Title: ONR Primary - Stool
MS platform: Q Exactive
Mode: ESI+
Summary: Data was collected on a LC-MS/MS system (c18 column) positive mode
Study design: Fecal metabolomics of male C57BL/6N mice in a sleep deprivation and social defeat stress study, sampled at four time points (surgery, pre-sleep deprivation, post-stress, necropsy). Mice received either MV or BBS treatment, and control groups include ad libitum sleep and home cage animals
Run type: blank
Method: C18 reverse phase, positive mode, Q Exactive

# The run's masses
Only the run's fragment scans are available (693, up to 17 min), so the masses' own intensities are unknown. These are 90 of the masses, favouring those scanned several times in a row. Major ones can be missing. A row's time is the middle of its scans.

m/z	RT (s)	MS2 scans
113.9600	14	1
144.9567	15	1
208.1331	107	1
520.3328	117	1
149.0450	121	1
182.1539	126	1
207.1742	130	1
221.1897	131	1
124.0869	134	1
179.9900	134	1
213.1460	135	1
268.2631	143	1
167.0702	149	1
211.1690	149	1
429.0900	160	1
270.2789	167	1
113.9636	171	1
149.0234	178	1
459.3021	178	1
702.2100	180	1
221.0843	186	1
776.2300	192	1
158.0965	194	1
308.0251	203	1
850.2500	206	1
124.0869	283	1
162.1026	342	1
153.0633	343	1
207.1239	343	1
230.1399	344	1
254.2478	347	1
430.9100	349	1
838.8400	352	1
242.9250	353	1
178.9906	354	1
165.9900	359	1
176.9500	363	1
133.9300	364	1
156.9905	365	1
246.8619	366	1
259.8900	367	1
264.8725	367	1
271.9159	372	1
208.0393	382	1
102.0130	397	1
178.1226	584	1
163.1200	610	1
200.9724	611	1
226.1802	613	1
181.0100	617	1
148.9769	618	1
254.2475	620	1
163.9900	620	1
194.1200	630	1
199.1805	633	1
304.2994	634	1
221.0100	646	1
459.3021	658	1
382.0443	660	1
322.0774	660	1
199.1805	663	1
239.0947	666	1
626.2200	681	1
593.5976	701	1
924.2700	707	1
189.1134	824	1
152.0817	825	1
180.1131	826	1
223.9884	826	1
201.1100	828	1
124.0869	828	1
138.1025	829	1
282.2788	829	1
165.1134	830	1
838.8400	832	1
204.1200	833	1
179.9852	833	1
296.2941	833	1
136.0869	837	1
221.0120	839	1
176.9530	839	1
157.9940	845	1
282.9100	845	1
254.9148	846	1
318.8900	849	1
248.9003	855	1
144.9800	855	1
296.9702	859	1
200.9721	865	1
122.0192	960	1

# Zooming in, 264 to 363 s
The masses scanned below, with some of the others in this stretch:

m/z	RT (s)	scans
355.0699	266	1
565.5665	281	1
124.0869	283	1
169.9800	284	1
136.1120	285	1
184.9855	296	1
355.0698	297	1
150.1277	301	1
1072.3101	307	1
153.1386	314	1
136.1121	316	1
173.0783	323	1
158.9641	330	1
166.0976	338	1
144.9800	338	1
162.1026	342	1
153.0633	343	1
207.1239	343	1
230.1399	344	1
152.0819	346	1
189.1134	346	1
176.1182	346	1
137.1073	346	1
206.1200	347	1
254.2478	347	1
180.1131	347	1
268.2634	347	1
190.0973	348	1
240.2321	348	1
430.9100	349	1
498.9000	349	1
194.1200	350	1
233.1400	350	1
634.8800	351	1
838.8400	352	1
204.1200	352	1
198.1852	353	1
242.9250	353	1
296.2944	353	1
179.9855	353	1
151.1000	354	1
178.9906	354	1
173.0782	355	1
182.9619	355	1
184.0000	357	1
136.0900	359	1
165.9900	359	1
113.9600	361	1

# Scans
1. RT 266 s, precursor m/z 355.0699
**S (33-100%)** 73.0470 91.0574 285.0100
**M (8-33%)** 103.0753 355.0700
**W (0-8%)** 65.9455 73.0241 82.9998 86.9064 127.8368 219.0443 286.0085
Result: Likely siloxane background ion. Confidence 0.95.

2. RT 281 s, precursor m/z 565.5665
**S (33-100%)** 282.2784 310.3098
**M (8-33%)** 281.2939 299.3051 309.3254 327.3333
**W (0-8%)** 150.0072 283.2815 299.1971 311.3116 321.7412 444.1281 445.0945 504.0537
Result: [M+H]+ of C36H72N2O2; a weak lead is N-[2-(hexadecanoylamino)ethyl]octadecanamide, CCCCCCCCCCCCCCCCCC(=O)NCCNC(=O)CCCCCCCCCCCCCCC or something close to it. Confidence 0.52. Likely class: Fatty Acyls.
Assigned peaks: 281.2939 C18H37N2+ | 282.2784 C18H36NO+ | 299.3051 C18H39N2O+ | 309.3254 C20H41N2+ | 310.3098 C20H40NO+
Candidates for C36H72N2O2 [M+H]+, with the chance of each: N-[2-(hexadecanoylamino)ethyl]octadecanamide, CCCCCCCCCCCCCCCCCC(=O)NCCNC(=O)CCCCCCCCCCCCCCC (0.49) | other (0.51)

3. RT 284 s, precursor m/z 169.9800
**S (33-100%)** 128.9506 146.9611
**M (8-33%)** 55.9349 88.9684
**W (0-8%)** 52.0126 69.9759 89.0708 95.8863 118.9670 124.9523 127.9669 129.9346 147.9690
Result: Likely inorganic or metal-containing ion. Confidence 0.80.

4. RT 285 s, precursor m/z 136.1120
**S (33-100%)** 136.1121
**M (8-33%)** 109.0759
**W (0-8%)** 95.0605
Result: Ion formula C9H14N+; adduct and structure open. This scan alone may not settle the call.

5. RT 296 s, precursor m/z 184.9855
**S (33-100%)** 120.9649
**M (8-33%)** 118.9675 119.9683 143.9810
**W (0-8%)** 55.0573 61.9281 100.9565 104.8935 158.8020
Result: Likely inorganic or metal-containing ion. Confidence 0.80.

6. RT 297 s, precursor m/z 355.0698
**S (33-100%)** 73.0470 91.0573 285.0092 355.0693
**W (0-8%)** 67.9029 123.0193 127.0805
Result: Likely siloxane background ion. Confidence 0.95.

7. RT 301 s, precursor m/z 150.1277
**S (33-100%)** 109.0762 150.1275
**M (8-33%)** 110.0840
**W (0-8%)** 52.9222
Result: Best ion formula, uncertain: C10H16N+.

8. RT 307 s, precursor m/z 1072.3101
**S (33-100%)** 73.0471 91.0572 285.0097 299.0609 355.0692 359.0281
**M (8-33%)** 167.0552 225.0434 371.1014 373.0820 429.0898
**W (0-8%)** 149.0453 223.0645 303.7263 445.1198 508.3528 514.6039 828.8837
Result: Likely siloxane background ion. Confidence 0.95.

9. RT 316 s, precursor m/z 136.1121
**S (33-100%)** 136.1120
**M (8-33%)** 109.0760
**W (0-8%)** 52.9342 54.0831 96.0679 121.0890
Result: Ion formula C9H14N+; adduct and structure open.

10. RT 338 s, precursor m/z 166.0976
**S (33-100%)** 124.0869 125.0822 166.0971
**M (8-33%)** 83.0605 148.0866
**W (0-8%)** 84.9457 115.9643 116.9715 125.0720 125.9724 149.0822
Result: C8H12N3O+; most likely C8H11N3O as [M+H]+. No structure assigned. This scan alone may not settle the call. Confidence 0.85.
Assigned peaks: 83.0605 C4H7N2+ | 124.0869 C6H10N3+ | 148.0866 C8H10N3+ | 166.0971 C8H12N3O+ precursor

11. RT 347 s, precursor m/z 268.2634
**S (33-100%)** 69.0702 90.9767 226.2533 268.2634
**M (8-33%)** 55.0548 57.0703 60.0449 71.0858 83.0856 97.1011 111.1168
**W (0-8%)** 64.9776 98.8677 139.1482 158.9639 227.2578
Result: Best ion formula, uncertain: C17H34NO+. Confidence 0.88.
Assigned peaks: 55.0548 C4H7+ | 57.0703 C4H9+ | 60.0449 C2H6NO+ | 69.0702 C5H9+ | 71.0858 C5H11+ | 83.0856 C6H11+ | 97.1011 C7H13+ | 111.1168 C8H15+ | 139.1482 C10H19+ | 226.2533 C15H32N+ | 268.2634 C17H34NO+ precursor

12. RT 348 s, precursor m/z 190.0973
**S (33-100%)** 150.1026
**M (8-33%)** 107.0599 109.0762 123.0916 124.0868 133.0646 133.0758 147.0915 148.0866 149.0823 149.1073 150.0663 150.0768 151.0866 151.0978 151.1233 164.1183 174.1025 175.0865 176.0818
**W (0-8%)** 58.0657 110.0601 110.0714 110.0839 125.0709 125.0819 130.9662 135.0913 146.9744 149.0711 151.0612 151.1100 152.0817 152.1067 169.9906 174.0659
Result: C10H12N3O+; most likely C10H11N3O as [M+H]+. No structure assigned. This scan alone may not settle the call. Confidence 0.72.
Assigned peaks: 58.0657 C3H8N+ | 107.0599 C6H7N2+ | 109.0762 C6H9N2+ | 110.0601 C6H8NO+ | 110.0714 C5H8N3+ | 123.0916 C7H11N2+ | 124.0868 C6H10N3+ | 125.0709 C6H9N2O+ | 133.0646 C9H9O+ | 133.0758 C8H9N2+ | 135.0913 C8H11N2+ | 147.0915 C9H11N2+ | 148.0866 C8H10N3+ | 149.0711 C8H9N2O+ | 150.0663 C7H8N3O+ | 151.0866 C8H11N2O+ | 152.0817 C7H10N3O+ | 174.0659 C9H8N3O+ | 176.0818 C9H10N3O+

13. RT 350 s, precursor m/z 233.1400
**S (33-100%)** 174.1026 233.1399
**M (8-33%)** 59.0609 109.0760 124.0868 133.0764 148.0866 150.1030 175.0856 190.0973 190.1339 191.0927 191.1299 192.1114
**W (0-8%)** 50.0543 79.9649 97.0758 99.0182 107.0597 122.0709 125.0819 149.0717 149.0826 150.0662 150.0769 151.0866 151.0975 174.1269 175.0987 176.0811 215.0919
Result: Best ion formula, uncertain: C12H17N4O+. Confidence 0.80.
Assigned peaks: 59.0609 C2H7N2+ | 97.0758 C5H9N2+ | 107.0597 C6H7N2+ | 109.0760 C6H9N2+ | 122.0709 C6H8N3+ | 124.0868 C6H10N3+ | 125.0819 C5H9N4+ | 133.0764 C8H9N2+ | 148.0866 C8H10N3+ | 149.0717 C8H9N2O+ | 149.0826 C7H9N4+ | 150.0662 C7H8N3O+ | 150.1030 C8H12N3+ | 151.0866 C8H11N2O+ | 151.0975 C7H11N4+ | 174.1026 C10H12N3+ | 175.0856 C10H11N2O+ | 176.0811 C9H10N3O+ | 190.0973 C10H12N3O+ | 190.1339 C11H16N3+ | 191.0927 C9H11N4O+ | 191.1299 C10H15N4+ | 233.1399 C12H17N4O+ precursor

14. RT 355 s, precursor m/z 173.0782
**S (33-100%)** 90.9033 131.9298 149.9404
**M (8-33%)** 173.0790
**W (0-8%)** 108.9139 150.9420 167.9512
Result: Likely inorganic or metal-containing ion. Confidence 0.80.

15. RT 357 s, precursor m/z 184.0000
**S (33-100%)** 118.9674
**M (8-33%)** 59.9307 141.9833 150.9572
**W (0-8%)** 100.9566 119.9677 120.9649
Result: Likely inorganic or metal-containing ion. Confidence 0.80.

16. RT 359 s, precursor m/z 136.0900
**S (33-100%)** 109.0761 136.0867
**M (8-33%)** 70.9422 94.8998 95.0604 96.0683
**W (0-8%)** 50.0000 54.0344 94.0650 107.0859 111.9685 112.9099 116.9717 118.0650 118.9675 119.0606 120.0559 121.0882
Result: Formula: undetermined. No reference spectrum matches.

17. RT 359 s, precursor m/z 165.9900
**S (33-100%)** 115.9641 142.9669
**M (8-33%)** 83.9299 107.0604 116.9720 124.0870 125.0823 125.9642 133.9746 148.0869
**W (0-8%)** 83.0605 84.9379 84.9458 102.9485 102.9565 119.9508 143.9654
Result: Likely inorganic or metal-containing ion. This scan alone may not settle the call. Confidence 0.78.

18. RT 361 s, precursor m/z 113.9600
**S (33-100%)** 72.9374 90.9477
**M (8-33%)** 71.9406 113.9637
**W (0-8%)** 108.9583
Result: Likely inorganic or metal-containing ion. Confidence 0.80.

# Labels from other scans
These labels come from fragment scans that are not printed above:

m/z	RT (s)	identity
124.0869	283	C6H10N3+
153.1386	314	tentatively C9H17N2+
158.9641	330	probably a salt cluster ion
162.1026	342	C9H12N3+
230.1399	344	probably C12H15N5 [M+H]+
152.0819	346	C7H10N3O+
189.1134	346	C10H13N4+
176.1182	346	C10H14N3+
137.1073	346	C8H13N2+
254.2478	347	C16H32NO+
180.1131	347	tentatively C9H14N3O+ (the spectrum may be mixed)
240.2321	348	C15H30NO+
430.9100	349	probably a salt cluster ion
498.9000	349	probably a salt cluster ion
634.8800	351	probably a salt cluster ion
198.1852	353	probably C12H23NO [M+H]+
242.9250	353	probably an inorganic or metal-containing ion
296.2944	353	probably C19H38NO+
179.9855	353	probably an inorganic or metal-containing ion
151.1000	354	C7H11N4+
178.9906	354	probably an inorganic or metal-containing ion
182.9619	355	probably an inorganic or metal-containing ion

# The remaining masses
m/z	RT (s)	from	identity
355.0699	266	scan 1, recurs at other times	probably a siloxane background ion (perhaps background, or a peak's tail)
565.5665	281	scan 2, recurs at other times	tentatively N-[2-(hexadecanoylamino)ethyl]octadecanamide or an isomer, C36H72N2O2 [M+H]+, usually a lab contaminant (perhaps background, or a peak's tail)
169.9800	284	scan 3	probably an inorganic or metal-containing ion
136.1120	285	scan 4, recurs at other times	probably C9H14N+ (perhaps background, or a peak's tail)
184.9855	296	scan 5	probably an inorganic or metal-containing ion
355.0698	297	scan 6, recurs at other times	probably a siloxane background ion (perhaps background, or a peak's tail)
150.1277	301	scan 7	tentatively C10H16N+
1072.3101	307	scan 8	probably a siloxane background ion
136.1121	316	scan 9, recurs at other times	probably C9H14N+ (perhaps background, or a peak's tail)
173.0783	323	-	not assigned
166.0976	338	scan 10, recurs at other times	probably C8H11N3O [M+H]+ (perhaps background, or a peak's tail)
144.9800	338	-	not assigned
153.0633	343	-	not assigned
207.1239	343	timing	probably [M+NH4]+ of the molecule that gives 190.0973 (C10H11N3O)
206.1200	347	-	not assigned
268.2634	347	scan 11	tentatively C17H34NO+
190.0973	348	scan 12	probably C10H11N3O [M+H]+
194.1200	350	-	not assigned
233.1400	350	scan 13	tentatively C12H17N4O+
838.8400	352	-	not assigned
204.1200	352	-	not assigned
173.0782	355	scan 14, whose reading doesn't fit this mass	not assigned
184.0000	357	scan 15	probably an inorganic or metal-containing ion
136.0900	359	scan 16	not assigned
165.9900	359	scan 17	probably an inorganic or metal-containing ion
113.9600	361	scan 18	probably an inorganic or metal-containing ion

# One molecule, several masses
- At 348 s, 2 masses probably come from one molecule, C10H11N3O: 190.0973 [M+H]+ and 207.1239 [M+NH4]+.